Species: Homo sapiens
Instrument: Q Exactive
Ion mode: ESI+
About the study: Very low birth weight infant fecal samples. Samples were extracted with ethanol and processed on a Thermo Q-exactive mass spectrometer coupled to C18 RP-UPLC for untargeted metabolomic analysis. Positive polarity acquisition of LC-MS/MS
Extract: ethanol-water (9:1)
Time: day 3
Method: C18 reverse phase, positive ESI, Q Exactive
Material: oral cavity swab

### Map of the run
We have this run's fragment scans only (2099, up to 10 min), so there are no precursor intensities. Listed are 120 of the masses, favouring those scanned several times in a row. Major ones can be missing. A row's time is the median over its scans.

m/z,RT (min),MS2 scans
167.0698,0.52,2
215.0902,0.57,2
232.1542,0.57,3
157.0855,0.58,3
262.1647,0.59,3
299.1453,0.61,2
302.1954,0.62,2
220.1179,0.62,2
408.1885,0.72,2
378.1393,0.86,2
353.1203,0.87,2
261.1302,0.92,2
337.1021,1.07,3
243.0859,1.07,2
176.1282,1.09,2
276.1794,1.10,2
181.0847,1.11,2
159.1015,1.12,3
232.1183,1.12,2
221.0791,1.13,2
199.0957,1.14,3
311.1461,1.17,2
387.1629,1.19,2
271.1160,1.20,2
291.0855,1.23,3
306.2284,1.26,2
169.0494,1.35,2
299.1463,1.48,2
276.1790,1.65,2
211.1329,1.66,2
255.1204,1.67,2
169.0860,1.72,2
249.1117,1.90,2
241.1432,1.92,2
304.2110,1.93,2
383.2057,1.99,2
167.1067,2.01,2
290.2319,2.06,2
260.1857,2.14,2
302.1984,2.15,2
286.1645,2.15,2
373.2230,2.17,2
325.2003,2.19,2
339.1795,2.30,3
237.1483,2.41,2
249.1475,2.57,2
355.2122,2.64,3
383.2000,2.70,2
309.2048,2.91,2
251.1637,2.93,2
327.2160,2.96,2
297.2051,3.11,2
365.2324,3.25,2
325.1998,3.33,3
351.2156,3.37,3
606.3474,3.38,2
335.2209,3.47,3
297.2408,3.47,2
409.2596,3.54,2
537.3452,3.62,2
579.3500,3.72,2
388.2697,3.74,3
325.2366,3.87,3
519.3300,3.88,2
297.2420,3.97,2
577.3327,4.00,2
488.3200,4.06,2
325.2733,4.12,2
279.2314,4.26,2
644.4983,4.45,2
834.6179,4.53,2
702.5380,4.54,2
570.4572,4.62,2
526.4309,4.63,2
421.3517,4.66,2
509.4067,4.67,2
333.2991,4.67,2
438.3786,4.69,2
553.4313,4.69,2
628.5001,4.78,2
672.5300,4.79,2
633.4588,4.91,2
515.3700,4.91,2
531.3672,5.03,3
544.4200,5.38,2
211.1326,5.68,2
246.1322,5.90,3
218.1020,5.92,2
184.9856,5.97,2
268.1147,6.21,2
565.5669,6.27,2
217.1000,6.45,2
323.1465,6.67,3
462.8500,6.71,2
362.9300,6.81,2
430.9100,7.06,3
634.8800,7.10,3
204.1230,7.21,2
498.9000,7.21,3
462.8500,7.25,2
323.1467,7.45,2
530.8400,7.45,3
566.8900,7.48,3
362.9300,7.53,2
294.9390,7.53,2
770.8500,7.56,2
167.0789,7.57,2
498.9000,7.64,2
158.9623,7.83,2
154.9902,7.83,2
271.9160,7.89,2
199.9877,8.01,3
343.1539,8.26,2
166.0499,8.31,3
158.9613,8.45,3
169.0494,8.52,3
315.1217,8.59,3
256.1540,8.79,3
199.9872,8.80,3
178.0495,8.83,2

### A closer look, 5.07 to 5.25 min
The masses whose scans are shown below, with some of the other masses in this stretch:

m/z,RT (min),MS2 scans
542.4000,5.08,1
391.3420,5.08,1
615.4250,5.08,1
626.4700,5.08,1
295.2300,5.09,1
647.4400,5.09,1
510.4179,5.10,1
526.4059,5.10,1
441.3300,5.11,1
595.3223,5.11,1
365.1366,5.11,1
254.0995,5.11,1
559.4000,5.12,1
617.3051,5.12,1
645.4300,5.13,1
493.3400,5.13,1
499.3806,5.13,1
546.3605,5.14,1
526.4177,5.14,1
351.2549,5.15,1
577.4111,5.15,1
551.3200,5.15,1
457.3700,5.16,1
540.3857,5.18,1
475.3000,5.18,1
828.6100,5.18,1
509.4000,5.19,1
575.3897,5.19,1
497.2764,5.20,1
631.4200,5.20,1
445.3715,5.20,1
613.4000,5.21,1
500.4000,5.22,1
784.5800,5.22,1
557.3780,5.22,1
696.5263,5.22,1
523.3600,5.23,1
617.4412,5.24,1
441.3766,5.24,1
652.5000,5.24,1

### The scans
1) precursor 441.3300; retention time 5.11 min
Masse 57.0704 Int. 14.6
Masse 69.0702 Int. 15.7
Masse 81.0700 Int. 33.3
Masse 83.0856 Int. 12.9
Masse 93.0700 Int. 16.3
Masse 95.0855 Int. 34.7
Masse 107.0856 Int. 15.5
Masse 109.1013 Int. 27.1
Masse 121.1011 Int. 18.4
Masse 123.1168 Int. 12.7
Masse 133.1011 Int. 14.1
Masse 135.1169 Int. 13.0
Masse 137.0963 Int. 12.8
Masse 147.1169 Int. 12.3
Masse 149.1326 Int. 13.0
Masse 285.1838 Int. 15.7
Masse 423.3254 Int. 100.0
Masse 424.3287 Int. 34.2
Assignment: Tentative formulas, best first: C24H45N2O5+, score 0.15. Fragments with one fitting formula: 149.1326 C11H17+, 147.1169 C11H15+, 135.1169 C10H15+, 123.1168 C9H15+, 109.1013 C8H13+, 107.0856 C8H11+, 95.0855 C7H11+, 93.0700 C7H9+, 83.0856 C6H11+, 81.0700 C6H9+, 69.0702 C5H9+, 57.0704 C4H9+.

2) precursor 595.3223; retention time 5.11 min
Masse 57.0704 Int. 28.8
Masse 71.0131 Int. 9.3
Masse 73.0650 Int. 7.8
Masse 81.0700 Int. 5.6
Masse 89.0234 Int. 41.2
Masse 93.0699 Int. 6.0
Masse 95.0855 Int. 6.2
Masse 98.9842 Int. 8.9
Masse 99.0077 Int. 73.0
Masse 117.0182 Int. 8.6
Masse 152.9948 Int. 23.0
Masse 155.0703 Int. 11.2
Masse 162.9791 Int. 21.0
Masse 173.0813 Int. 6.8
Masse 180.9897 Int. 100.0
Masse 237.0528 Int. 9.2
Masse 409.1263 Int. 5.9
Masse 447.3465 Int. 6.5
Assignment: Ion formula probably C28H52O11P+.
Peak assignments: 57.0704: C4H9+; 71.0131: C3H3O2+; 73.0650: C4H9O+; 81.0700: C6H9+; 89.0234: C3H5O3+; 93.0699: C7H9+; 95.0855: C7H11+; 98.9842: H4O4P+; 99.0077: C4H3O3+; 117.0182: C4H5O4+; 152.9948: C3H6O5P+; 155.0703: C8H11O3+; 162.9791: C4H4O5P+; 173.0813: C8H13O4+; 180.9897: C4H6O6P+; 409.1263: C16H26O10P+ (loss of C12H26O)

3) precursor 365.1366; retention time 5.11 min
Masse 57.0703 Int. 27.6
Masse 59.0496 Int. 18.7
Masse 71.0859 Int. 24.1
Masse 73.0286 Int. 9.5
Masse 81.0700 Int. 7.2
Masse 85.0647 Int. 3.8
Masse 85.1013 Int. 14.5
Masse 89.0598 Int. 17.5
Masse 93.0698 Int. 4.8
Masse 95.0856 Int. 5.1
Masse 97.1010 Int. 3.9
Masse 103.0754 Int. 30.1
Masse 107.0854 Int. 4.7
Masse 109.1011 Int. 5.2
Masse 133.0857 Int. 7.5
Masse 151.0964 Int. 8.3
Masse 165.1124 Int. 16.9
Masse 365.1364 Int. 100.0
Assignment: Tentative formulas, best first: C22H21O5+, score 0.48; C14H25N2O7S+, score 0.11. Fragments with one fitting formula: 109.1011 C8H13+, 107.0854 C8H11+, 97.1010 C7H13+, 95.0856 C7H11+, 93.0698 C7H9+, 89.0598 C4H9O2+, 85.1013 C6H13+, 81.0700 C6H9+, 73.0286 C3H5O2+, 71.0859 C5H11+, 59.0496 C3H7O+, 57.0703 C4H9+.

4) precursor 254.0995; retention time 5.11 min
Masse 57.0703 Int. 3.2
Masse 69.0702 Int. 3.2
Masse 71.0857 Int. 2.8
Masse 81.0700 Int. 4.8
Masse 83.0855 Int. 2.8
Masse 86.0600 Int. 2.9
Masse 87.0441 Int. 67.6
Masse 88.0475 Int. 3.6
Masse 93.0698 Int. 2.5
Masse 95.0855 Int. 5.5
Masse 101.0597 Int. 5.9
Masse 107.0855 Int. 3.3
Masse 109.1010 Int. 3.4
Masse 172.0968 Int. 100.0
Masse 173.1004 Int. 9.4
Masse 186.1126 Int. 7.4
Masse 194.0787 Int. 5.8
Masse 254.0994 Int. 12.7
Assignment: [M+Na]+ of C10H17NO5; best candidate, uncertain: 2-[acetyl(2-acetyloxyethyl)amino]ethyl acetate, CC(=O)OCCN(CCOC(C)=O)C(C)=O.
Structure candidates for C10H17NO5 [M+Na]+, most likely first: 2-[acetyl(2-acetyloxyethyl)amino]ethyl acetate, CC(=O)OCCN(CCOC(C)=O)C(C)=O, p=0.63; something else, p=0.37
Peak assignments: 81.0700: C6H9+ (loss of C4H8NNaO5); 87.0441: C4H7O2+ (loss of C6H10NNaO3); 95.0855: C7H11+ (loss of C3H6NNaO5); 101.0597: C5H9O2+ (loss of C5H8NNaO3); 172.0968: C8H14NO3+ (loss of C2H3NaO2); 186.1126: C9H16NO3+ (loss of CHNaO2); 194.0787: C8H13NNaO3+ (loss of C2H4O2); 254.0994: C10H17NNaO5+ (precursor)

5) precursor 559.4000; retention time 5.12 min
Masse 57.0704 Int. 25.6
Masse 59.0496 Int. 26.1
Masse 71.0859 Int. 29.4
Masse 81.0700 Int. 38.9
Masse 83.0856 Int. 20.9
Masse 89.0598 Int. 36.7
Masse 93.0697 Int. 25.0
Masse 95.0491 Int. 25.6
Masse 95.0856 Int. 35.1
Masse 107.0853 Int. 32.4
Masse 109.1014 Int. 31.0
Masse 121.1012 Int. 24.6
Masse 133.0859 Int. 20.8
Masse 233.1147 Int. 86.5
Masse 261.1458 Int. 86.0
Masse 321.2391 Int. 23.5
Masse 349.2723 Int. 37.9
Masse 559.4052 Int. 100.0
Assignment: Fragments with one fitting formula: 109.1014 C8H13+, 107.0853 C8H11+, 95.0856 C7H11+, 93.0697 C7H9+, 89.0598 C4H9O2+, 83.0856 C6H11+, 81.0700 C6H9+, 71.0859 C5H11+, 59.0496 C3H7O+, 57.0704 C4H9+.

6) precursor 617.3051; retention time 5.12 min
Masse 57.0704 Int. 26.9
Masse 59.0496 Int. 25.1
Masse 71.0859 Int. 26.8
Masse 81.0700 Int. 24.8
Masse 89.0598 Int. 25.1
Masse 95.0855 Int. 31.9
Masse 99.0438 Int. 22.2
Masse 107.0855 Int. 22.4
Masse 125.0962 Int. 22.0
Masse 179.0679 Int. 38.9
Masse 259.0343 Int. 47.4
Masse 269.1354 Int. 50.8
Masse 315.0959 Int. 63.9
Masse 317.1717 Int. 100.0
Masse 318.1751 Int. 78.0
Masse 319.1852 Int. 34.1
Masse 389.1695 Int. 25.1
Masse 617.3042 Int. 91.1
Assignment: Fragments with one fitting formula: 107.0855 C8H11+, 95.0855 C7H11+, 89.0598 C4H9O2+, 81.0700 C6H9+, 71.0859 C5H11+, 59.0496 C3H7O+, 57.0704 C4H9+.

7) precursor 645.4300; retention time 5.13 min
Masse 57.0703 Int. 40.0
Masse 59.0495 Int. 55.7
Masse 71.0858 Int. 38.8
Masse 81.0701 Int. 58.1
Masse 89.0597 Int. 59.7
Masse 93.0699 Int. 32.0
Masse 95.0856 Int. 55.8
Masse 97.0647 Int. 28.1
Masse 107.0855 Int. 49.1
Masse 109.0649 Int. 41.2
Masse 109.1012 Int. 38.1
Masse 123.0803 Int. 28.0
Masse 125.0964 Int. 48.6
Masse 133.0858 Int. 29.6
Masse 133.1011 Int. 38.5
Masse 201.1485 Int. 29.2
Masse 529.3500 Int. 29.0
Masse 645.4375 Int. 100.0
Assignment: Fragments with one fitting formula: 109.1012 C8H13+, 107.0855 C8H11+, 95.0856 C7H11+, 93.0699 C7H9+, 89.0597 C4H9O2+, 81.0701 C6H9+, 71.0858 C5H11+, 59.0495 C3H7O+, 57.0703 C4H9+.

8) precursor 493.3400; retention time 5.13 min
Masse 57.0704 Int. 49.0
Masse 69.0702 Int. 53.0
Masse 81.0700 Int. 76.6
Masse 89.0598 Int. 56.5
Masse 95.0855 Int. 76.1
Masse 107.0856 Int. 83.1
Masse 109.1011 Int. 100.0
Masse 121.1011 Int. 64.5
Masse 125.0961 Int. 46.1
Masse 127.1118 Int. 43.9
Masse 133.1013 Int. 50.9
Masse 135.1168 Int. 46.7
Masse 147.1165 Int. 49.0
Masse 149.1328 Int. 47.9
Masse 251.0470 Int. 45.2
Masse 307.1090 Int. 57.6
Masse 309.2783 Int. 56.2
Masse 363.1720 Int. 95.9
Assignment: Fragments with one fitting formula: 149.1328 C11H17+, 135.1168 C10H15+, 109.1011 C8H13+, 107.0856 C8H11+, 95.0855 C7H11+, 89.0598 C4H9O2+, 81.0700 C6H9+, 69.0702 C5H9+, 57.0704 C4H9+.

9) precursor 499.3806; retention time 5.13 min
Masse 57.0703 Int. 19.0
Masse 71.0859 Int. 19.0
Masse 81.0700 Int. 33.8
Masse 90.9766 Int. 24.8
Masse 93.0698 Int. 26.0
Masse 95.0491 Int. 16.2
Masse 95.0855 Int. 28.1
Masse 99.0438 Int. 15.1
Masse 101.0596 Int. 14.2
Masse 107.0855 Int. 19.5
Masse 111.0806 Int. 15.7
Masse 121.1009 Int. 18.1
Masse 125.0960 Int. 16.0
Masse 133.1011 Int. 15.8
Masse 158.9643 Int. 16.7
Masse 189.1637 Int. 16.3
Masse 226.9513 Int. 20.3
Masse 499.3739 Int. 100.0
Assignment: Ion formula probably C32H51O4+. A better scan would help confirm this.
Peak assignments: 57.0703: C4H9+; 71.0859: C5H11+; 81.0700: C6H9+; 93.0698: C7H9+; 95.0491: C6H7O+; 95.0855: C7H11+; 99.0438: C5H7O2+; 101.0596: C5H9O2+; 107.0855: C8H11+; 111.0806: C7H11O+; 189.1637: C14H21+; 499.3739: C32H51O4+ (precursor)

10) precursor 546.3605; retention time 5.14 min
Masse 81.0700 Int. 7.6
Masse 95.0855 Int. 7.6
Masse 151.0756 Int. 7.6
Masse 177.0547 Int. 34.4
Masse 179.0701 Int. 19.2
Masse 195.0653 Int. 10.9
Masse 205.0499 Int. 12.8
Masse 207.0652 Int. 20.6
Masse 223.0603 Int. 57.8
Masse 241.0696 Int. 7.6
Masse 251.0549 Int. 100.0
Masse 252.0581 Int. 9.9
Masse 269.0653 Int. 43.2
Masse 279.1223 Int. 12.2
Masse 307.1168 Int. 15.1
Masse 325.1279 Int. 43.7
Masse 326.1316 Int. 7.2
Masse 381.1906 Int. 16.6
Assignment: Ion C28H52NO9+, likely [M+NH4]+ of C28H48O9; structure open.
Peak assignments: 81.0700: C6H9+; 95.0855: C7H11+; 151.0756: C9H11O2+; 177.0547: C10H9O3+; 179.0701: C10H11O3+; 195.0653: C10H11O4+; 205.0499: C11H9O4+; 207.0652: C11H11O4+; 223.0603: C11H11O5+; 241.0696: C11H13O6+; 251.0549: C12H11O6+; 269.0653: C12H13O7+; 279.1223: C15H19O5+

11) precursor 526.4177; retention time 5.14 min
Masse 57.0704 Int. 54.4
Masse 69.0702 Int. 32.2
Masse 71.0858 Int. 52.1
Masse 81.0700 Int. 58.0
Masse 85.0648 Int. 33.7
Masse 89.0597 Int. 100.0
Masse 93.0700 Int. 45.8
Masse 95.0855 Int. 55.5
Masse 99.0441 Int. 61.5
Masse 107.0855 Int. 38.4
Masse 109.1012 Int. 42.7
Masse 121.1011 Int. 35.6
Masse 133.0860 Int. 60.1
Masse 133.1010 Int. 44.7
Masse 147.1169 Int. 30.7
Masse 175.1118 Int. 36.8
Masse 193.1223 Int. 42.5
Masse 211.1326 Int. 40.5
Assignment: Fragments with one fitting formula: 147.1169 C11H15+, 109.1012 C8H13+, 107.0855 C8H11+, 95.0855 C7H11+, 93.0700 C7H9+, 89.0597 C4H9O2+, 81.0700 C6H9+, 71.0858 C5H11+, 69.0702 C5H9+, 57.0704 C4H9+.

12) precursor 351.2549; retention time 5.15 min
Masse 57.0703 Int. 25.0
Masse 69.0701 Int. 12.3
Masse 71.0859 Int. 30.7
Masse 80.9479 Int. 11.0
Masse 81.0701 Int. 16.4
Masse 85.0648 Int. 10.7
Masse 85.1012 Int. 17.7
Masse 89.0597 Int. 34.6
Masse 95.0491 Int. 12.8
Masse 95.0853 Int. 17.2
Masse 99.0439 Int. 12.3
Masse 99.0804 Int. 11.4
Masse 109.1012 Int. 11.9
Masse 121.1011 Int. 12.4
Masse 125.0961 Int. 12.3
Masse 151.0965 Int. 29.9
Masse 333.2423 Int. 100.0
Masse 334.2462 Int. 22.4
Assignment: Ion C21H35O4+, likely [M+H]+ of C21H34O4; structure open.
Peak assignments: 57.0703: C4H9+; 69.0701: C5H9+; 71.0859: C5H11+; 81.0701: C6H9+; 85.0648: C5H9O+; 85.1012: C6H13+; 95.0491: C6H7O+; 95.0853: C7H11+; 99.0439: C5H7O2+; 99.0804: C6H11O+; 109.1012: C8H13+; 151.0965: C6H15O4+; 333.2423: C21H33O3+ (loss of H2O)

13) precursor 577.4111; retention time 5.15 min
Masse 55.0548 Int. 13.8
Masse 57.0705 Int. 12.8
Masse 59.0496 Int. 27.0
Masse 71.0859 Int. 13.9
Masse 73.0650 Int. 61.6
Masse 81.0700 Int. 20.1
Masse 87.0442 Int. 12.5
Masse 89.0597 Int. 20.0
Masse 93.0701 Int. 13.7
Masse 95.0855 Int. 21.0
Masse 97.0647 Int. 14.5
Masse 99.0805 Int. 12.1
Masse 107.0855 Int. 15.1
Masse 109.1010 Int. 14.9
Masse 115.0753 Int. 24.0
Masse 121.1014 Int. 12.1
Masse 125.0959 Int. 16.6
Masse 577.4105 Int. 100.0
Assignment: Tentative formulas, best first: C34H57O7+, score 0.29. Fragments with one fitting formula: 109.1010 C8H13+, 107.0855 C8H11+, 95.0855 C7H11+, 93.0701 C7H9+, 89.0597 C4H9O2+, 87.0442 C4H7O2+, 81.0700 C6H9+, 71.0859 C5H11+, 59.0496 C3H7O+, 57.0705 C4H9+, 55.0548 C4H7+.

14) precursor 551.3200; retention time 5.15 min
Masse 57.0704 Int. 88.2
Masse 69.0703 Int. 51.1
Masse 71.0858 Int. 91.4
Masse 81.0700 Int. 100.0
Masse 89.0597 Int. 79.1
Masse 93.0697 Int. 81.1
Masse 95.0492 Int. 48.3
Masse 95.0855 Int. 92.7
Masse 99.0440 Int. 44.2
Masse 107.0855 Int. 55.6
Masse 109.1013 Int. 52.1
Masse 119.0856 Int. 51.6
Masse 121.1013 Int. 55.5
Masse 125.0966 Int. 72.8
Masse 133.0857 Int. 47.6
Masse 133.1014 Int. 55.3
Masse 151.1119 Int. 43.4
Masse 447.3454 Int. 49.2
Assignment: Appears at about the same time as scan 10, and together they fit one molecule, C28H48O9, as [M+NH4]+ there and [M+Na]+ here. So this ion is probably C28H48NaO9+.
Peak assignments: 57.0704: C4H9+; 69.0703: C5H9+; 71.0858: C5H11+; 81.0700: C6H9+; 89.0597: C4H9O2+; 93.0697: C7H9+; 95.0492: C6H7O+; 95.0855: C7H11+; 99.0440: C5H7O2+; 107.0855: C8H11+; 109.1013: C8H13+; 119.0856: C9H11+; 151.1119: C10H15O+

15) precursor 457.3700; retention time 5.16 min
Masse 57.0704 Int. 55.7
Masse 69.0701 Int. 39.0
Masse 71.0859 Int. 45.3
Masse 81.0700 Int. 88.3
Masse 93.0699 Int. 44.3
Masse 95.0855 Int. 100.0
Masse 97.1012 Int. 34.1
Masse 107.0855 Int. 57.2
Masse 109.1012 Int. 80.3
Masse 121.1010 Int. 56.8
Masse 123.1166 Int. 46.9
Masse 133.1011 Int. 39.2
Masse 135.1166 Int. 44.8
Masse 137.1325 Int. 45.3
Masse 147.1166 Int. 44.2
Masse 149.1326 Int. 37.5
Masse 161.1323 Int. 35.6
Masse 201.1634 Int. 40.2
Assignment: The ion is C30H49O3+.
Peak assignments: 57.0704: C4H9+; 69.0701: C5H9+; 71.0859: C5H11+; 81.0700: C6H9+; 93.0699: C7H9+; 95.0855: C7H11+; 97.1012: C7H13+; 107.0855: C8H11+; 109.1012: C8H13+; 123.1166: C9H15+; 135.1166: C10H15+; 137.1325: C10H17+; 147.1166: C11H15+; 149.1326: C11H17+; 161.1323: C12H17+; 201.1634: C15H21+

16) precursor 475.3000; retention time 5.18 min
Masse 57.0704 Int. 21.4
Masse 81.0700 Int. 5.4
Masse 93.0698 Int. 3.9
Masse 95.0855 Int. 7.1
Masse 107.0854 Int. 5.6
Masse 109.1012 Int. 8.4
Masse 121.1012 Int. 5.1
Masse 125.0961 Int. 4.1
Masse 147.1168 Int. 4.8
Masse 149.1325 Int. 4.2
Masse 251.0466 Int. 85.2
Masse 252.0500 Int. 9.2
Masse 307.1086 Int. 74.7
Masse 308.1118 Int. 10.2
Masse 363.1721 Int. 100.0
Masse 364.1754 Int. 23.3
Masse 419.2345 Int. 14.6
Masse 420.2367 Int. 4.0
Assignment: Ion C28H44O4P+, likely [M+H]+ of C28H43O4P; structure open. Likely class: Organic phosphoric acids and derivatives.
Peak assignments: 57.0704: C4H9+; 81.0700: C6H9+; 95.0855: C7H11+; 107.0854: C8H11+; 109.1012: C8H13+; 147.1168: C11H15+; 149.1325: C11H17+; 251.0466: C12H12O4P+; 307.1086: C16H20O4P+ (loss of C12H24); 363.1721: C20H28O4P+ (loss of C8H16); 419.2345: C24H36O4P+ (loss of C4H8)

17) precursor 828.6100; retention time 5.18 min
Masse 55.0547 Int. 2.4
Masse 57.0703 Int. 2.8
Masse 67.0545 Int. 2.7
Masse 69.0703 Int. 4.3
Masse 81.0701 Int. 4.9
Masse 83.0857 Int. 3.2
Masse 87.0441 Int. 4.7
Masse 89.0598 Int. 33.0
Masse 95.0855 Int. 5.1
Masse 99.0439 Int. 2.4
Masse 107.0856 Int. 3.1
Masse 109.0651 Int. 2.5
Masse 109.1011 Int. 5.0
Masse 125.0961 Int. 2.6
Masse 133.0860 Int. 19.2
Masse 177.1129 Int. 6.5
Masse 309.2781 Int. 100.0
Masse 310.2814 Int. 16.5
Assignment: [M+NH4]+ of C42H82O14; a weak lead is CCCCCCCCC=CCCCCCCCC(=O)OCCOCCOCCOCCOCCOCCOCCOCCOCCOCCOCCOCCO or something close to it.
Peak assignments: 69.0703: C5H9+; 81.0701: C6H9+; 87.0441: C4H7O2+; 89.0598: C4H9O2+; 95.0855: C7H11+; 109.1011: C8H13+; 177.1129: C8H17O4+; 309.2781: C20H37O2+

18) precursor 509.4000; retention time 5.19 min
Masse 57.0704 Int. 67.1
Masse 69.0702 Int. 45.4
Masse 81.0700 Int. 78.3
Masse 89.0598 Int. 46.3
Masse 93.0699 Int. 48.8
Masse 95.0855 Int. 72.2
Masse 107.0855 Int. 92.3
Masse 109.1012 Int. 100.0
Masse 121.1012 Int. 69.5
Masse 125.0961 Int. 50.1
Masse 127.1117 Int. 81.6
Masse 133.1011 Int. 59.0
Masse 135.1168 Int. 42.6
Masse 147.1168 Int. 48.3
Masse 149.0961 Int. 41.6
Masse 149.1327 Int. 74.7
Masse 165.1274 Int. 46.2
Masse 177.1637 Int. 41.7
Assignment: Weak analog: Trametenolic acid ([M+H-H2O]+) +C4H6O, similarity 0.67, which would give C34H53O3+. Fragments with one fitting formula: 149.1327 C11H17+, 147.1168 C11H15+, 135.1168 C10H15+, 109.1012 C8H13+, 107.0855 C8H11+, 95.0855 C7H11+, 93.0699 C7H9+, 89.0598 C4H9O2+, 81.0700 C6H9+, 69.0702 C5H9+, 57.0704 C4H9+.

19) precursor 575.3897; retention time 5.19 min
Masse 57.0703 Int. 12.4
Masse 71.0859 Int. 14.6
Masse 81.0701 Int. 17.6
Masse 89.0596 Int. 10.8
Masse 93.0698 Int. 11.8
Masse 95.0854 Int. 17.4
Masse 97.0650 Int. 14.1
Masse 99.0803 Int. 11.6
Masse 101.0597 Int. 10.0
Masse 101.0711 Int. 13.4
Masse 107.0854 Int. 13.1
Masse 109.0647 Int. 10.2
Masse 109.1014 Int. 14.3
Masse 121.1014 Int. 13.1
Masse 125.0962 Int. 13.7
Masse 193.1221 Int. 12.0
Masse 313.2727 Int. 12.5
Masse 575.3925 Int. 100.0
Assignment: Fragments with one fitting formula: 109.1014 C8H13+, 107.0854 C8H11+, 101.0711 C4H9N2O+, 95.0854 C7H11+, 93.0698 C7H9+, 89.0596 C4H9O2+, 81.0701 C6H9+, 71.0859 C5H11+, 57.0703 C4H9+.

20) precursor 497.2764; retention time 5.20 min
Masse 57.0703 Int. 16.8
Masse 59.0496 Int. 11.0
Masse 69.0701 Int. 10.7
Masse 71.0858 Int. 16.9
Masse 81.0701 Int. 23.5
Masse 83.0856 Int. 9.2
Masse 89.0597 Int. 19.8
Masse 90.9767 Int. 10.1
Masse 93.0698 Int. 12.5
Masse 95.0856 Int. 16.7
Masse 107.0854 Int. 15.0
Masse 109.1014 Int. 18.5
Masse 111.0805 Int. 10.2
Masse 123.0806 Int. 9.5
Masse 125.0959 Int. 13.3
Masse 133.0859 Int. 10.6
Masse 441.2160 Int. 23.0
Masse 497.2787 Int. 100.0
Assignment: Ion C28H43NaO4P+, likely [M+Na]+ of C28H43O4P; structure open. This ion alone may not settle the call.
Peak assignments: 57.0703: C4H9+; 59.0496: C3H7O+; 69.0701: C5H9+; 71.0858: C5H11+; 81.0701: C6H9+; 83.0856: C6H11+; 93.0698: C7H9+; 95.0856: C7H11+; 107.0854: C8H11+; 109.1014: C8H13+; 111.0805: C7H11O+; 441.2160: C24H35NaO4P+ (loss of C4H8); 497.2787: C28H43NaO4P+ (precursor)

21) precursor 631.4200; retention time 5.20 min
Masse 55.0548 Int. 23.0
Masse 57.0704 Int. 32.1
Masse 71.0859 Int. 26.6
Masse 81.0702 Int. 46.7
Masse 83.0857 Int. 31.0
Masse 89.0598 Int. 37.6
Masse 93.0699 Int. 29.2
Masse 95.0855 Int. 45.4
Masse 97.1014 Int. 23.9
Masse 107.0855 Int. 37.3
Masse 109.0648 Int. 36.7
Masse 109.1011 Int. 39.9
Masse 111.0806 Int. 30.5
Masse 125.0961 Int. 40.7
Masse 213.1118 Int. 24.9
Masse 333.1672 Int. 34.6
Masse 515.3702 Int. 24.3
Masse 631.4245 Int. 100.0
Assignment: Tentative formulas, best first: C37H59O8+, score 0.19. Fragments with one fitting formula: 109.1011 C8H13+, 107.0855 C8H11+, 97.1014 C7H13+, 95.0855 C7H11+, 93.0699 C7H9+, 89.0598 C4H9O2+, 83.0857 C6H11+, 81.0702 C6H9+, 71.0859 C5H11+, 57.0704 C4H9+, 55.0548 C4H7+.

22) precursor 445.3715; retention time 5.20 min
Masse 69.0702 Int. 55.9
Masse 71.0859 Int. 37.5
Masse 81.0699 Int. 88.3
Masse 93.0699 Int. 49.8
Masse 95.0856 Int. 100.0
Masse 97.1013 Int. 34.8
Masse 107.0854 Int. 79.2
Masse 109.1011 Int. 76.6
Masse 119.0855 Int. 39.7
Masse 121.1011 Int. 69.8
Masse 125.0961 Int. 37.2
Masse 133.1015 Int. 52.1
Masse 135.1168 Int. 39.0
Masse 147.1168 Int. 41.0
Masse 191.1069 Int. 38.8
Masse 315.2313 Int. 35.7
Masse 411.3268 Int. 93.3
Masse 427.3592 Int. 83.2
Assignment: Tentative formulas, best first: C26H53O3S+, score 0.27. Mass differences fit H2O to 427.3592. Fragments with one fitting formula: 147.1168 C11H15+, 135.1168 C10H15+, 119.0855 C9H11+, 109.1011 C8H13+, 107.0854 C8H11+, 97.1013 C7H13+, 95.0856 C7H11+, 93.0699 C7H9+, 81.0699 C6H9+, 71.0859 C5H11+, 69.0702 C5H9+.

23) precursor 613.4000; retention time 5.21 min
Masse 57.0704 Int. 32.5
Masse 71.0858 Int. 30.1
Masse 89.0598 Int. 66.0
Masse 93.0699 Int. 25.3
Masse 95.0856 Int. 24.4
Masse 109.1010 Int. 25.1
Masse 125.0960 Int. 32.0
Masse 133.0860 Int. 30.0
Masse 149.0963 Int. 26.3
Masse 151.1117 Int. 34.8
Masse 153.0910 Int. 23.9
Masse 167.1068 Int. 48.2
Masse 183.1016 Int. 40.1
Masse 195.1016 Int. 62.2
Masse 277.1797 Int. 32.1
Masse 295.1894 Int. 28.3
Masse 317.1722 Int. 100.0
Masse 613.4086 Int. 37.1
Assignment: Fragments with one fitting formula: 109.1010 C8H13+, 95.0856 C7H11+, 93.0699 C7H9+, 89.0598 C4H9O2+, 71.0858 C5H11+, 57.0704 C4H9+.

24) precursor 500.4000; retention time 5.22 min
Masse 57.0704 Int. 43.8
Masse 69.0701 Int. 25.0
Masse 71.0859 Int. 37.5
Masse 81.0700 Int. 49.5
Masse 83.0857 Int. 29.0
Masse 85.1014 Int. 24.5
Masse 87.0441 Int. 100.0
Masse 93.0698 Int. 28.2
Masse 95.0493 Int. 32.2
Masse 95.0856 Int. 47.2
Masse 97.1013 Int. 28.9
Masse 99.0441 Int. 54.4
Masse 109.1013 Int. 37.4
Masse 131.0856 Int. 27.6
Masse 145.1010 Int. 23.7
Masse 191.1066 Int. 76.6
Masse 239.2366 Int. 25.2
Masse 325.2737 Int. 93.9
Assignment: Fragments with one fitting formula: 145.1010 C11H13+, 131.0856 C10H11+, 109.1013 C8H13+, 97.1013 C7H13+, 95.0856 C7H11+, 93.0698 C7H9+, 87.0441 C4H7O2+, 85.1014 C6H13+, 83.0857 C6H11+, 81.0700 C6H9+, 71.0859 C5H11+, 69.0701 C5H9+, 57.0704 C4H9+.

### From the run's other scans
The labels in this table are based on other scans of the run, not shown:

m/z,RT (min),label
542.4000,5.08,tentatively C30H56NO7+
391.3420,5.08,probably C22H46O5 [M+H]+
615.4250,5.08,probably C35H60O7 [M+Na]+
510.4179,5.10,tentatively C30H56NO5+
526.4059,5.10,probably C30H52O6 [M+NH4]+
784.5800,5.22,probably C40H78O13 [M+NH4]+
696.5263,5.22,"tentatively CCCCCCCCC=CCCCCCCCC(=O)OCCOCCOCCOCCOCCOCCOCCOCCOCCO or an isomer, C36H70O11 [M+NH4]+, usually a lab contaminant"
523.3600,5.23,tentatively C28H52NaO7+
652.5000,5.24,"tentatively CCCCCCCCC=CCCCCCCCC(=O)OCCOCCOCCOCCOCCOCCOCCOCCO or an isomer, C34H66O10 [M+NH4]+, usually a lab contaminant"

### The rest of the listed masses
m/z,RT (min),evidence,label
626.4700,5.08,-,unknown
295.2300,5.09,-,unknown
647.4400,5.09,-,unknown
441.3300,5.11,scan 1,unknown
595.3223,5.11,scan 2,tentatively C28H52O11P+
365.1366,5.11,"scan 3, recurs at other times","unknown (perhaps background, or a peak's tail)"
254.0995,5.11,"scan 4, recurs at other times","tentatively 2-[acetyl(2-acetyloxyethyl)amino]ethyl acetate, C10H17NO5 [M+Na]+, usually a lab contaminant (perhaps background, or a peak's tail)"
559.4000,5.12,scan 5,unknown
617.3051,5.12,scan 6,unknown
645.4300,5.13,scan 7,unknown
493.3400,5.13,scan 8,unknown
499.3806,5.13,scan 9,tentatively C32H51O4+
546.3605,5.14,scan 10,probably C28H48O9 [M+NH4]+
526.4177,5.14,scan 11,unknown
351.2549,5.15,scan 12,probably C21H34O4 [M+H]+
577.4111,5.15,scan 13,unknown
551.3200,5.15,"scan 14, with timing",probably [M+Na]+ of the molecule that gives 546.3605 (C28H48O9)
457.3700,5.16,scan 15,C30H49O3+
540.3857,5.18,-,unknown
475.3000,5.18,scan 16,probably C28H43O4P [M+H]+
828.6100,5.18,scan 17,"tentatively CCCCCCCCC=CCCCCCCCC(=O)OCCOCCOCCOCCOCCOCCOCCOCCOCCOCCOCCOCCO or an isomer, C42H82O14 [M+NH4]+, usually a lab contaminant"
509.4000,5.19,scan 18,unknown
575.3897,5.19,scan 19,unknown
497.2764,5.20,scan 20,probably C28H43O4P [M+Na]+
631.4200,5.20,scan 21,unknown
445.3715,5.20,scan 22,unknown
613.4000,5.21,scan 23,unknown
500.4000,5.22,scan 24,unknown
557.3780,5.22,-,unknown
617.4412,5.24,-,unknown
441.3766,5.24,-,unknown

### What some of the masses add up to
- At 5.14 min, 2 masses probably come from one molecule, C28H48O9: 546.3605 [M+NH4]+ and 551.3200 [M+Na]+.